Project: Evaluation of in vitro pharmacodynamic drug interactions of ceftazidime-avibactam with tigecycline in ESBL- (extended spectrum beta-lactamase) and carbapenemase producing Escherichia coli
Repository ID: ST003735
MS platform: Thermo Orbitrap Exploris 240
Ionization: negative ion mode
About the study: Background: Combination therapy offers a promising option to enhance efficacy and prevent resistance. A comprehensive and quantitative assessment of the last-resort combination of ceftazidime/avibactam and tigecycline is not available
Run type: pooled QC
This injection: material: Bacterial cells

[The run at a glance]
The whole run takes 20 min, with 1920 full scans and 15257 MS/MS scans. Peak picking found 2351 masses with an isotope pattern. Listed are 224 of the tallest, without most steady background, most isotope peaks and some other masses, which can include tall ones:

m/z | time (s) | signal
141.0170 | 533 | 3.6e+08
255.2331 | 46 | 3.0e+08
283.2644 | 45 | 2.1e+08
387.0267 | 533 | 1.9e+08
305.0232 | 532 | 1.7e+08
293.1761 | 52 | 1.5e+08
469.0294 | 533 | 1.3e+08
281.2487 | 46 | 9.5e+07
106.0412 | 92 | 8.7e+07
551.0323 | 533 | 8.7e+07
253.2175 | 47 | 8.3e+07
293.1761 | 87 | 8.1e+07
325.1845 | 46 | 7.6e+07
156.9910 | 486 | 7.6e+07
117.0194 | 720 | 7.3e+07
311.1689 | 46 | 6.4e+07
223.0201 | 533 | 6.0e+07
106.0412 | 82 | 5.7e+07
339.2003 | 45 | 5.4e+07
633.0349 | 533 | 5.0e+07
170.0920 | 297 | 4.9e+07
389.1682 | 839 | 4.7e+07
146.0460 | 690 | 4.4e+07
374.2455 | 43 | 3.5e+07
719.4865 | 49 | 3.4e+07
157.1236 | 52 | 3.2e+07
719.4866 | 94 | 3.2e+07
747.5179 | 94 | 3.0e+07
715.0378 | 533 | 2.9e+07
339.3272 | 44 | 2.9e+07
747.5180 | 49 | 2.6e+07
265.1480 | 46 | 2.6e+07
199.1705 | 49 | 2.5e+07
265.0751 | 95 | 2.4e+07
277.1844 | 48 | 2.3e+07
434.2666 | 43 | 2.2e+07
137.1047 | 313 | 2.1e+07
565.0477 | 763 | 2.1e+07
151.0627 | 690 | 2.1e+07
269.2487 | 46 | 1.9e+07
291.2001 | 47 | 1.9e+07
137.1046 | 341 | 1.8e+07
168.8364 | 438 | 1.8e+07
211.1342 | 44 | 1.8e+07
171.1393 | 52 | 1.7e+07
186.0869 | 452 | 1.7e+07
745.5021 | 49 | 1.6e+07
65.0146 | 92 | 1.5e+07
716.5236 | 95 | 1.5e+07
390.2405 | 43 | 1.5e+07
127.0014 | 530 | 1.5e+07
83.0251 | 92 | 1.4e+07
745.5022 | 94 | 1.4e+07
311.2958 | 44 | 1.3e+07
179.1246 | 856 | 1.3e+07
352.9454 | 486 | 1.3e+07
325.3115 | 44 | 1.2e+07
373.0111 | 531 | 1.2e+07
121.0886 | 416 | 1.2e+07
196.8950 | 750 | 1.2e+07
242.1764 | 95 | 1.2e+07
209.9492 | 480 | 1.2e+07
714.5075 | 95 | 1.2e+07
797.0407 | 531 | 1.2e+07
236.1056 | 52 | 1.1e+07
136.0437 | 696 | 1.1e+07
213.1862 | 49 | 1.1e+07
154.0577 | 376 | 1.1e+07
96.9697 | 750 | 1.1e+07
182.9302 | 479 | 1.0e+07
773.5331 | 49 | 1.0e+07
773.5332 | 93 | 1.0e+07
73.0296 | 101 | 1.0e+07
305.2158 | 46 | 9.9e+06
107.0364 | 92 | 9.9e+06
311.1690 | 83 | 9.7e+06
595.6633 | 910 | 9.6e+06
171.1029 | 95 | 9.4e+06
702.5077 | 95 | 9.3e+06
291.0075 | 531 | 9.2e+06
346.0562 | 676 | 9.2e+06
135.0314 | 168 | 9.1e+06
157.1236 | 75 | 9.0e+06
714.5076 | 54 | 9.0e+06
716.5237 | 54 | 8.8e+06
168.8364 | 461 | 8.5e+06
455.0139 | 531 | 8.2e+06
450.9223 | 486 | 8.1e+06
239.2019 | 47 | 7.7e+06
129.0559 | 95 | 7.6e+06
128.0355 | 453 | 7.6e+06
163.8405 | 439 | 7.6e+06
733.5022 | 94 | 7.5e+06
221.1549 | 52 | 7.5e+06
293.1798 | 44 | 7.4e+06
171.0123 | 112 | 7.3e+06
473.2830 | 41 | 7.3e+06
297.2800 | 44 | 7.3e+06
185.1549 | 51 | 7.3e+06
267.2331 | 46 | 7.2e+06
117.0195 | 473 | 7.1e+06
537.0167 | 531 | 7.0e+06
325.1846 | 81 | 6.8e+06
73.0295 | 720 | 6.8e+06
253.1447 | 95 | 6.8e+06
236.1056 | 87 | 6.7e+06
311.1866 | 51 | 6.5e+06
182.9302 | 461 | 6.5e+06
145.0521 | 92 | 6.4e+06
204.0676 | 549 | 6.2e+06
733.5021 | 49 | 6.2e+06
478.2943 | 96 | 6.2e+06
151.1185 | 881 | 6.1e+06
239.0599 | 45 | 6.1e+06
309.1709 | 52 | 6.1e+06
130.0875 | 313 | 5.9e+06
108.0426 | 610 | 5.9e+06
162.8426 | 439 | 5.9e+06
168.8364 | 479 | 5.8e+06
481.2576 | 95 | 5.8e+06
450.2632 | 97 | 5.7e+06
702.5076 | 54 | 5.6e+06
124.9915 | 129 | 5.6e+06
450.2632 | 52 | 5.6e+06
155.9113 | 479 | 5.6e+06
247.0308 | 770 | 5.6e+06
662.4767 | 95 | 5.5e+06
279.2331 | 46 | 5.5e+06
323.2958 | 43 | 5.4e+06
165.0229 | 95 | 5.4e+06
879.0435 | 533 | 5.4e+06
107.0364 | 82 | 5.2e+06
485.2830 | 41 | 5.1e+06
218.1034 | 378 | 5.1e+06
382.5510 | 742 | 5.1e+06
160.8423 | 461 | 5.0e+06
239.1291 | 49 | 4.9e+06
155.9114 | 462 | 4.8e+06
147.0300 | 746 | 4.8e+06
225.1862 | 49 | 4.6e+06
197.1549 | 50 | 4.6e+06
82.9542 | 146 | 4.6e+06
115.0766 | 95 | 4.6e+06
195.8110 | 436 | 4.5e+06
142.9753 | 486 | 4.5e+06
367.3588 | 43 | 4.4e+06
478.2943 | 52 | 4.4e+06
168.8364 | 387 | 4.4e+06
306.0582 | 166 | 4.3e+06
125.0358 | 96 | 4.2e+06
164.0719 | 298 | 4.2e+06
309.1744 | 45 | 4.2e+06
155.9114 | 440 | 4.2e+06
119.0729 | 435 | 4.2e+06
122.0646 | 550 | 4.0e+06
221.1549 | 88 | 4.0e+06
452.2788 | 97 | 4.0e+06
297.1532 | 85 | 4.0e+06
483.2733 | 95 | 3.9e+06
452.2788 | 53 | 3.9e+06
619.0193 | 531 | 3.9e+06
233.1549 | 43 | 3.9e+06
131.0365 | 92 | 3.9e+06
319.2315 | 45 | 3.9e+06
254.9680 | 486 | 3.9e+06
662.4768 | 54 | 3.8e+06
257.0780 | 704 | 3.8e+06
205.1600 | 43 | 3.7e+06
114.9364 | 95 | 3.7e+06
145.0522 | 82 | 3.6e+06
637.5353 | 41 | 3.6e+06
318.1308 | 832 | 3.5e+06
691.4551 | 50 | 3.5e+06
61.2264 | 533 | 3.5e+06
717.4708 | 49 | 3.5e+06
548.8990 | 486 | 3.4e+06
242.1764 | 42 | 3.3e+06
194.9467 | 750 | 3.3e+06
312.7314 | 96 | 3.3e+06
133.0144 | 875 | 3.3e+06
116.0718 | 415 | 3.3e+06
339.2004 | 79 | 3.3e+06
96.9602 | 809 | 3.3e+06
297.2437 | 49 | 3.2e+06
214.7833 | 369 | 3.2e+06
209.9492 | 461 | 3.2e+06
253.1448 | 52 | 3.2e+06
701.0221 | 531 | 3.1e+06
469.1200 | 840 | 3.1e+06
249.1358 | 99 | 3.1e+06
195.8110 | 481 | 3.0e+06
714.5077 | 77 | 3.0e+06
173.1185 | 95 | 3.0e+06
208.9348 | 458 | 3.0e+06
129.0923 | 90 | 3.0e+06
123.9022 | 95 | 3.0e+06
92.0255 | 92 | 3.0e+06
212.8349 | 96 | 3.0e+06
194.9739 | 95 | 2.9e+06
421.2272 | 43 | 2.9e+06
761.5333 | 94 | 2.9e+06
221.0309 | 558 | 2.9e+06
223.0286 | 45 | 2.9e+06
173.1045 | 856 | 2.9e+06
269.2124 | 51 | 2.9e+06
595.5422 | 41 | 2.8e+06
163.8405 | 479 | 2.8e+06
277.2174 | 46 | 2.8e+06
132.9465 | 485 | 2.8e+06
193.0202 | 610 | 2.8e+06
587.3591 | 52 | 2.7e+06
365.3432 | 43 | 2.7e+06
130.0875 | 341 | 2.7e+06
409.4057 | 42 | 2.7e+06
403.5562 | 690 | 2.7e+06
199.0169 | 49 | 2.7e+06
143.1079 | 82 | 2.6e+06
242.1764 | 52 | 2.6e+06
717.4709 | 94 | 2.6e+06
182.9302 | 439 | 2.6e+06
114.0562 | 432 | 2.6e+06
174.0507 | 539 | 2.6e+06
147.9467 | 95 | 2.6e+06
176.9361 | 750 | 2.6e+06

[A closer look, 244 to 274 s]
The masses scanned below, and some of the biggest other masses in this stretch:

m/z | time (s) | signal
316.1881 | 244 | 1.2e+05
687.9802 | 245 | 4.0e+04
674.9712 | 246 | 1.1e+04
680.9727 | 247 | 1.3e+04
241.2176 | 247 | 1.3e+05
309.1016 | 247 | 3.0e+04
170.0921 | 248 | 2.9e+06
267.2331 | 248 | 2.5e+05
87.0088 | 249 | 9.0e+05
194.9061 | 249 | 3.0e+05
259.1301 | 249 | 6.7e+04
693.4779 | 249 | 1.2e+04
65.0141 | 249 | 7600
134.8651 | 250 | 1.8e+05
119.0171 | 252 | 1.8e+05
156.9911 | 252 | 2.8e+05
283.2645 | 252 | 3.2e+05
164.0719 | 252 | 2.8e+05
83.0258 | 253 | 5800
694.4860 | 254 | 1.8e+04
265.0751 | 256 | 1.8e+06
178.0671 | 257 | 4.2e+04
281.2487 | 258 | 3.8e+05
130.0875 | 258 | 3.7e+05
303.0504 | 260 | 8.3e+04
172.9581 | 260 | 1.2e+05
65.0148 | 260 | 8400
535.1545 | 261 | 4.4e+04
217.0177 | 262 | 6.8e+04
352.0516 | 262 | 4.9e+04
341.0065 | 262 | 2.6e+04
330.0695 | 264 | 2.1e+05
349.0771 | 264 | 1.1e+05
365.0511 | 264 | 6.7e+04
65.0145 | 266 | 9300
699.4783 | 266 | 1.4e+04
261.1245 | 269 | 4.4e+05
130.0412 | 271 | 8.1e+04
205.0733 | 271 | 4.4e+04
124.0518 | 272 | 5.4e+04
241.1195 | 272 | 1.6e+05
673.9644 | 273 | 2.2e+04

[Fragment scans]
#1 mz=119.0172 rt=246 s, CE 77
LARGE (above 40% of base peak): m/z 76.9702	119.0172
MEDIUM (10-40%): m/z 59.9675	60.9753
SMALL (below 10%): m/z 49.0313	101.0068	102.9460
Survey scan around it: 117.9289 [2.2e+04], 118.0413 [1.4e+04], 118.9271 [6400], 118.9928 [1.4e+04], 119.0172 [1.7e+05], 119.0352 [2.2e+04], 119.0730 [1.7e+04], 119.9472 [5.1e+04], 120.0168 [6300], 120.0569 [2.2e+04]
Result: Losses from the precursor: H2O to 101.0068, C3H6 to 76.9702. Peaks explained: 101.0068 C4H5OS-, 76.9702 CHO2S-, 60.9753 CHOS-. Best ion formula, uncertain: C4H7O2S-.

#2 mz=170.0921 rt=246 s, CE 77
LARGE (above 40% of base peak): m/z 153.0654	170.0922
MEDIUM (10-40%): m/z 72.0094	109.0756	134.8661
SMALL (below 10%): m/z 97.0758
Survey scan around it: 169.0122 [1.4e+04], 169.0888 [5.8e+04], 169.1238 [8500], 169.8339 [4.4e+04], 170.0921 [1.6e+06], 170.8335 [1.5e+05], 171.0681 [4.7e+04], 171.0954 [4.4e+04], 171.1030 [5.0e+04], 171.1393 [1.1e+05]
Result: Losses from the precursor: NH3 to 153.0654.

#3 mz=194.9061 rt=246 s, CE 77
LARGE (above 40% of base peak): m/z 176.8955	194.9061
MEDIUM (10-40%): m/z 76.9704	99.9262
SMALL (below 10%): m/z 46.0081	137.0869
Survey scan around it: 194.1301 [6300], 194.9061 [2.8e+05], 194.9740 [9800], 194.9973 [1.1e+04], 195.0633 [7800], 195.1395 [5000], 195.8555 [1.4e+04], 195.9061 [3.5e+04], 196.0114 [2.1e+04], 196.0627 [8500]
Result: Reads as inorganic or metal-containing ion.

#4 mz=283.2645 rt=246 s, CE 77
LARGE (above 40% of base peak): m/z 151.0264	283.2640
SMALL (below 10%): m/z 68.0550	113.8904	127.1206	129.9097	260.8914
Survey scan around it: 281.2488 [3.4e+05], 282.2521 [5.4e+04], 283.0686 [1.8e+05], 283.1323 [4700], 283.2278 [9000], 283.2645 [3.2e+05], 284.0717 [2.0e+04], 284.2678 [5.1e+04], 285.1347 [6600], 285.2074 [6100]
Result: Best ion formula, uncertain: C18H35O2-.

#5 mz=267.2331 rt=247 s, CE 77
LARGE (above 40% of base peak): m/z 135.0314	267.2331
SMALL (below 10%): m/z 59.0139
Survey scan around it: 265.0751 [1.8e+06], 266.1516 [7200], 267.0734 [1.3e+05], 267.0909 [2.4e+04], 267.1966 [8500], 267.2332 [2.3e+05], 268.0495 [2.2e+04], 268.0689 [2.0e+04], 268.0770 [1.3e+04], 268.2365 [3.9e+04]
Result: Best ion formula, uncertain: C17H31O2-. This scan alone may not settle the call.

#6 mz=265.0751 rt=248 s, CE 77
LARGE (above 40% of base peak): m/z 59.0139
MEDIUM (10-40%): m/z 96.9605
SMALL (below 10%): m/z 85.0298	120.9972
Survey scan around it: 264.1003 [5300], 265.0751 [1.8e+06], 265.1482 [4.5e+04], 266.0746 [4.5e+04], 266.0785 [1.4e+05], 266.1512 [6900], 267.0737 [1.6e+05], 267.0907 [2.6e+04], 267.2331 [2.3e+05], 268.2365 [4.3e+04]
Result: Ion formula C10H17O6S-; adduct and structure open. This scan alone may not settle the call.

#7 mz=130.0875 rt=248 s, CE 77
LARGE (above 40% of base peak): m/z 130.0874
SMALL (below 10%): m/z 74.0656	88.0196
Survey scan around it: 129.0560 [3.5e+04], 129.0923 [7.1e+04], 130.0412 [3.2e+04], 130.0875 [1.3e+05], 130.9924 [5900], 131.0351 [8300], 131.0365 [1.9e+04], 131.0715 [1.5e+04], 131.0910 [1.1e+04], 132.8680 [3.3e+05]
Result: Ion formula C6H12NO2-; adduct and structure open. This scan alone may not settle the call.

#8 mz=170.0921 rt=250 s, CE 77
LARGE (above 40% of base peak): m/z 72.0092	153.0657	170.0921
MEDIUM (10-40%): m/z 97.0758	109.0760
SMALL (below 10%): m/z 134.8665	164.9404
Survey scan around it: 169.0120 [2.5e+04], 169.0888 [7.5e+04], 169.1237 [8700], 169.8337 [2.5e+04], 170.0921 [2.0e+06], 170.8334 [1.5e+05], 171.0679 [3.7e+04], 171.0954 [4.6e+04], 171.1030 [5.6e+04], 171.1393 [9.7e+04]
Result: Losses from the precursor: NH3 to 153.0657.

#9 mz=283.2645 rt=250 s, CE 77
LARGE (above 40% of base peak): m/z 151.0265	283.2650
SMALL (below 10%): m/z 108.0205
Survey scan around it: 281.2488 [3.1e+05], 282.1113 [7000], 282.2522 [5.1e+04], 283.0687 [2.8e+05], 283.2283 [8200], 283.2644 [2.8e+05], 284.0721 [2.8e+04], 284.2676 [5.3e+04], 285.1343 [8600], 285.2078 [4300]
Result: Ion formula C18H35O2-; adduct and structure open. This scan alone may not settle the call. Much of the strong signal is not assigned to this ion. The spectrum may be mixed.

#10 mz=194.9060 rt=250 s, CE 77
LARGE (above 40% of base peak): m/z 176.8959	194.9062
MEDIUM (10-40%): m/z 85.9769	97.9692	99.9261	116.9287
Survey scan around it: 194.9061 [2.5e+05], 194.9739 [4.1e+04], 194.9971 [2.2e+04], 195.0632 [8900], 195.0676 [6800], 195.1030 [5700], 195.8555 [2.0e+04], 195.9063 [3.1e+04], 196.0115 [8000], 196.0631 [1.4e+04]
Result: Reads as inorganic or metal-containing ion.

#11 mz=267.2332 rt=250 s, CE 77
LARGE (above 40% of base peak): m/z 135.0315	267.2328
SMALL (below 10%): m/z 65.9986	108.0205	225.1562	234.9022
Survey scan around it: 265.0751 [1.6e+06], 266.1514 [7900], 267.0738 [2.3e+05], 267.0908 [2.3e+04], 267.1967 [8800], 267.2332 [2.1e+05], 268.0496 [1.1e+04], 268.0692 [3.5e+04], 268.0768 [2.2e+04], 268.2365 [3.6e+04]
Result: Best ion formula, uncertain: C17H31O2-. Much of the strong signal is not assigned to this ion. The spectrum may be mixed.

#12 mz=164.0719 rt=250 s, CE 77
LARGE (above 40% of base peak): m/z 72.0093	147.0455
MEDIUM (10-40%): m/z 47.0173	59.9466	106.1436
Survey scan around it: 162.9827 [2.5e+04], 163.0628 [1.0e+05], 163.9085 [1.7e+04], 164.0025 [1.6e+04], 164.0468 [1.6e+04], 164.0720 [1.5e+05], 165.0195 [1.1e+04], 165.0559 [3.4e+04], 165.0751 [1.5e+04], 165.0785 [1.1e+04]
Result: Losses from the precursor: NH3 to 147.0455. Fragments: 147.0455 C9H7O2-, 72.0093 C2H2NO2-. [M-H]- of C9H11NO2; a weak lead is Phenylalanine, NC(Cc1ccccc1)C(=O)O or something close to it.
Candidates for C9H11NO2 [M-H]-, with the chance of each:
48% Phenylalanine, NC(Cc1ccccc1)C(=O)O
52% something else

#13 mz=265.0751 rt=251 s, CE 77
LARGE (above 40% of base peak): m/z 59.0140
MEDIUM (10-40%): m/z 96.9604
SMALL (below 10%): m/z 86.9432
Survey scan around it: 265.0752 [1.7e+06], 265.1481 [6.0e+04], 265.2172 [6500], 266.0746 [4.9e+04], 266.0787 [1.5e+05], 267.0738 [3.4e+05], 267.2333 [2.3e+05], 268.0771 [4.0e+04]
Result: Assigned ions: 96.9604 HO4S-, 59.0140 C2H3O2-. Best ion formula, uncertain: C10H17O6S-.

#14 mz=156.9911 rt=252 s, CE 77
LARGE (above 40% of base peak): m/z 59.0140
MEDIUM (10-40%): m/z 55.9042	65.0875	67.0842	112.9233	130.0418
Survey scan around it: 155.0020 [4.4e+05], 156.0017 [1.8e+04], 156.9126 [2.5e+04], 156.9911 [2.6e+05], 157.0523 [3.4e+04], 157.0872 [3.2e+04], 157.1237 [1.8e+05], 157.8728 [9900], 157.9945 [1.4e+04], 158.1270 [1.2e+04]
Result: Losses from the precursor: H3PO4 to 59.0140. The spectrum may be mixed.

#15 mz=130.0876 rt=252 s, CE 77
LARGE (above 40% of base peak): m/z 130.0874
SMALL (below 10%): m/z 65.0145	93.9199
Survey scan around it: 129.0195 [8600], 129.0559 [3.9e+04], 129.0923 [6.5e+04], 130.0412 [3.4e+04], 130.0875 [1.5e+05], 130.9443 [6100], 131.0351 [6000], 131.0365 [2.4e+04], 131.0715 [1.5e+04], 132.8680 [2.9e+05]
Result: Ion formula C6H12NO2-; adduct and structure open. This scan alone may not settle the call.

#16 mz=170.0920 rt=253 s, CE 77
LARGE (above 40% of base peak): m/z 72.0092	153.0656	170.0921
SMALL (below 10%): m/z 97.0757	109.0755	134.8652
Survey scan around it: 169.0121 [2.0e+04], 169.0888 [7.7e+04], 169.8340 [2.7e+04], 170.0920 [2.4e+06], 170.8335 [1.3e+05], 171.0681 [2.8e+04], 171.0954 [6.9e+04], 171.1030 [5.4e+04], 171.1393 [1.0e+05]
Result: Losses from the precursor: NH3 to 153.0656.

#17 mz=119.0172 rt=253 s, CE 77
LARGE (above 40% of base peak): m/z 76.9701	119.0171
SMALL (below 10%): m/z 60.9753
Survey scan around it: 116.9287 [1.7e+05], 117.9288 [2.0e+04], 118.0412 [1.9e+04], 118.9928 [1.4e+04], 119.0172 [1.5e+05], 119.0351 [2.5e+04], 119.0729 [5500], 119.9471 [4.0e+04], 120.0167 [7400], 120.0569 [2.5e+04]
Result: Losses from the precursor: C3H6 to 76.9701. Assigned product ions: 76.9701 CHO2S-, 60.9753 CHOS-. Best ion formula, uncertain: C4H7O2S-. Likely class: Sulfonyls.

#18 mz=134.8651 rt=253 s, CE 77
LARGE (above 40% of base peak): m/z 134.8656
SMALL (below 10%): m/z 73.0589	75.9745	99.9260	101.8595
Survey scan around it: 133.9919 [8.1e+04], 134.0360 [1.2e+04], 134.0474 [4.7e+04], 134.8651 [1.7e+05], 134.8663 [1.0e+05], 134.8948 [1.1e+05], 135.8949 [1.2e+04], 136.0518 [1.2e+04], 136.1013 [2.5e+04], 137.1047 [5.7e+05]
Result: Reads as inorganic or metal-containing ion. The spectrum may be mixed.

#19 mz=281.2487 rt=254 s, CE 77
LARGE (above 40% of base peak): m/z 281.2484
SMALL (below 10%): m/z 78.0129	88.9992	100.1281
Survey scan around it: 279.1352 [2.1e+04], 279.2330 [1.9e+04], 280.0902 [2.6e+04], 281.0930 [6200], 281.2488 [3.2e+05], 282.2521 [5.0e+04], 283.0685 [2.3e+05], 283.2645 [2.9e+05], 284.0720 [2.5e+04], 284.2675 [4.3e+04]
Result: Ion formula C18H33O2-; adduct and structure open.

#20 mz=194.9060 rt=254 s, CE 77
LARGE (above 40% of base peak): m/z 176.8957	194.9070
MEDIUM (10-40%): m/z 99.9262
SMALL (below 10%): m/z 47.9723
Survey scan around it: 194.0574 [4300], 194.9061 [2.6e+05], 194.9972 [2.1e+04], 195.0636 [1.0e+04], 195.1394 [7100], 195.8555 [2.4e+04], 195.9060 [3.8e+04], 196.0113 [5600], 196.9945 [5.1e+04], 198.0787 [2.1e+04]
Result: Reads as inorganic or metal-containing ion. This scan alone may not settle the call.

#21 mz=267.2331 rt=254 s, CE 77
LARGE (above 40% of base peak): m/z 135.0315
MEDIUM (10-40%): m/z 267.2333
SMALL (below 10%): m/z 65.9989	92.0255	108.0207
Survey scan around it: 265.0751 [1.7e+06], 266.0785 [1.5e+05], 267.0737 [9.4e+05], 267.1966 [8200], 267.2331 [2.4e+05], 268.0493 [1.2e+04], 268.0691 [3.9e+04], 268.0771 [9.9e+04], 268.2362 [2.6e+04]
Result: Best ion formula, uncertain: C17H31O2-. Much of the strong signal is not assigned to this ion. The spectrum may be mixed.

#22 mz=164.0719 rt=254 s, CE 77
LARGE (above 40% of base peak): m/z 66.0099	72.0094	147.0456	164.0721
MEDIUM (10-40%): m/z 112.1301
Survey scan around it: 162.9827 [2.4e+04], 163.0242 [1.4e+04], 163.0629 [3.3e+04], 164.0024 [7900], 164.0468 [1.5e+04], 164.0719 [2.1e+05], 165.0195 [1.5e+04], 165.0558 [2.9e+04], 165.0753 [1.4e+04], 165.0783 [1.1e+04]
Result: Losses from the precursor: NH3 to 147.0456. Fragment formulas: 147.0456 C9H7O2-, 72.0094 C2H2NO2-. [M-H]- of C9H11NO2; a weak lead is Phenylalanine, NC(Cc1ccccc1)C(=O)O or something close to it.
Candidates for C9H11NO2 [M-H]-, with the chance of each:
48% Phenylalanine, NC(Cc1ccccc1)C(=O)O
3% 2-amino-2,3-dihydro-1H-indene-4,6-diol, NC1Cc2cc(O)cc(O)c2C1
49% something else

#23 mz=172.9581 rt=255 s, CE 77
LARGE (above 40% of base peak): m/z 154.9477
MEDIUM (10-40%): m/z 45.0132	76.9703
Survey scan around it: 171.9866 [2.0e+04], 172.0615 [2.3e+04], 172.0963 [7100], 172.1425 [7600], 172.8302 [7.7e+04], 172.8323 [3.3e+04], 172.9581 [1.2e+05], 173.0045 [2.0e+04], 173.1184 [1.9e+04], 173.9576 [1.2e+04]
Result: Losses from the precursor: H2O to 154.9477. Ion formula C2H5O5S2-; adduct and structure open. This scan alone may not settle the call. The spectrum may be mixed.

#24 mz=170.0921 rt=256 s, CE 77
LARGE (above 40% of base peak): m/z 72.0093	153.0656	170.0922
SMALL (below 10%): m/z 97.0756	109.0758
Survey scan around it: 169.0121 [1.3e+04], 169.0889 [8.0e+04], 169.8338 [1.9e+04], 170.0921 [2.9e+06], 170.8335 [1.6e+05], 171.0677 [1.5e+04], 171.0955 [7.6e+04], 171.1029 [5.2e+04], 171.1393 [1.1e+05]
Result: Losses from the precursor: NH3 to 153.0656.

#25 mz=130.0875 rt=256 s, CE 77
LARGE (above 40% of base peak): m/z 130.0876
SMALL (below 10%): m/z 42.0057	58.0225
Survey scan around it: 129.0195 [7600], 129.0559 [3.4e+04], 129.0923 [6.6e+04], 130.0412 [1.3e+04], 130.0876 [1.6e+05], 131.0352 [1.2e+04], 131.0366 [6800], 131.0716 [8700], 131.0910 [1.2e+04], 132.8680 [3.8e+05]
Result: Ion formula C6H12NO2-; adduct and structure open. This scan alone may not settle the call.

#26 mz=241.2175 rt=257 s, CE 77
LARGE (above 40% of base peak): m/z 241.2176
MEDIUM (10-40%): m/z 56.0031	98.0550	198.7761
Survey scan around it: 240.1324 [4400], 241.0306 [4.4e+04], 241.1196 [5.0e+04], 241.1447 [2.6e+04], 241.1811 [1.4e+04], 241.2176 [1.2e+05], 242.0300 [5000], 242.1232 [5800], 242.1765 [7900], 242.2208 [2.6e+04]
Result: Ion formula C15H29O2-; adduct and structure open. The spectrum may be mixed.

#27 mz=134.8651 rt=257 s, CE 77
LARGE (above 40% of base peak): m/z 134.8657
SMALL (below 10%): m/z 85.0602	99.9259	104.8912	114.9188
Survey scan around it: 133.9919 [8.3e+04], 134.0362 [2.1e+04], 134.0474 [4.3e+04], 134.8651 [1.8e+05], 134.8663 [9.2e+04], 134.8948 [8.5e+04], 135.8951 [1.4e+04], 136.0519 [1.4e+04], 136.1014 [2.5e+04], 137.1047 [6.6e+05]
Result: Reads as inorganic or metal-containing ion. The spectrum may be mixed.

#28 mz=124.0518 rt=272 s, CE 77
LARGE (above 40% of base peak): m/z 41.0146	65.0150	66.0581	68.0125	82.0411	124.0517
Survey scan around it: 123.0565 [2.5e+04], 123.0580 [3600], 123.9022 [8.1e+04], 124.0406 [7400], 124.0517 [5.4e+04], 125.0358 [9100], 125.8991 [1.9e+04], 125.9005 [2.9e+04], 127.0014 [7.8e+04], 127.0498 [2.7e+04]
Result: Losses from the precursor: C2H2O to 82.0411. Fragment formulas: 82.0411 C3H4N3-, 65.0150 C3HN2-. C5H6N3O-; most likely C5H7N3O as [M-H]-. No structure assigned. The spectrum may be mixed.

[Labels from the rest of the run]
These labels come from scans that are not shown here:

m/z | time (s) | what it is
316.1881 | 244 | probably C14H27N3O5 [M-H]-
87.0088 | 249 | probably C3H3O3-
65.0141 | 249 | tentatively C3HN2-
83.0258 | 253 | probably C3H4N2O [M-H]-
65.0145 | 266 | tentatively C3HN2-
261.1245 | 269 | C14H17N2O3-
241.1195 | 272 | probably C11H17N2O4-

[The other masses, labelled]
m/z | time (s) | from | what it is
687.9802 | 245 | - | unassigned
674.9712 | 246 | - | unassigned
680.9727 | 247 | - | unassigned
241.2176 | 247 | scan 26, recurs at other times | probably C15H29O2- (the spectrum may be mixed) (perhaps background, or a peak's tail)
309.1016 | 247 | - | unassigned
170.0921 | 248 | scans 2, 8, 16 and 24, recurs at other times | unassigned (perhaps background, or a peak's tail)
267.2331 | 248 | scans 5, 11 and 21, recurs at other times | tentatively C17H31O2- (perhaps background, or a peak's tail)
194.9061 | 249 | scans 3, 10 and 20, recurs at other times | probably an inorganic or metal-containing ion (perhaps background, or a peak's tail)
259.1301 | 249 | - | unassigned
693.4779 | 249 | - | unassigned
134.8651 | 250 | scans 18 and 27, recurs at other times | probably an inorganic or metal-containing ion (perhaps background, or a peak's tail)
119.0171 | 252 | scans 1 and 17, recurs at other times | tentatively C4H7O2S- (perhaps background, or a peak's tail)
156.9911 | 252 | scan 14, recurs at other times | unassigned (perhaps background, or a peak's tail)
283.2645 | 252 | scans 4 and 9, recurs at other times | tentatively C18H35O2- (perhaps background, or a peak's tail)
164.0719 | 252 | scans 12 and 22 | tentatively Phenylalanine or an isomer, C9H11NO2 [M-H]-
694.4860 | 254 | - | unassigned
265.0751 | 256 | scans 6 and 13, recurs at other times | probably C10H17O6S- (perhaps background, or a peak's tail)
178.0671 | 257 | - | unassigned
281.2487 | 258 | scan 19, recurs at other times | probably C18H33O2- (perhaps background, or a peak's tail)
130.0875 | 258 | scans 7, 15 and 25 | probably C6H12NO2-
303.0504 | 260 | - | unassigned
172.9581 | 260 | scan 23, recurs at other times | probably C2H5O5S2- (the spectrum may be mixed) (perhaps background, or a peak's tail)
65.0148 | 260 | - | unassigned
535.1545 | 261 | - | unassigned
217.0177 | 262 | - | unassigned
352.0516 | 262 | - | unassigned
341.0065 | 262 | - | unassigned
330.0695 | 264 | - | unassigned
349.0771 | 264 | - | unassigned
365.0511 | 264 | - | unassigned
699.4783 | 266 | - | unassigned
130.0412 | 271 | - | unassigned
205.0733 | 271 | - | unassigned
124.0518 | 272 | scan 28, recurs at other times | probably C5H7N3O [M-H]- (the spectrum may be mixed) (perhaps background, or a peak's tail)
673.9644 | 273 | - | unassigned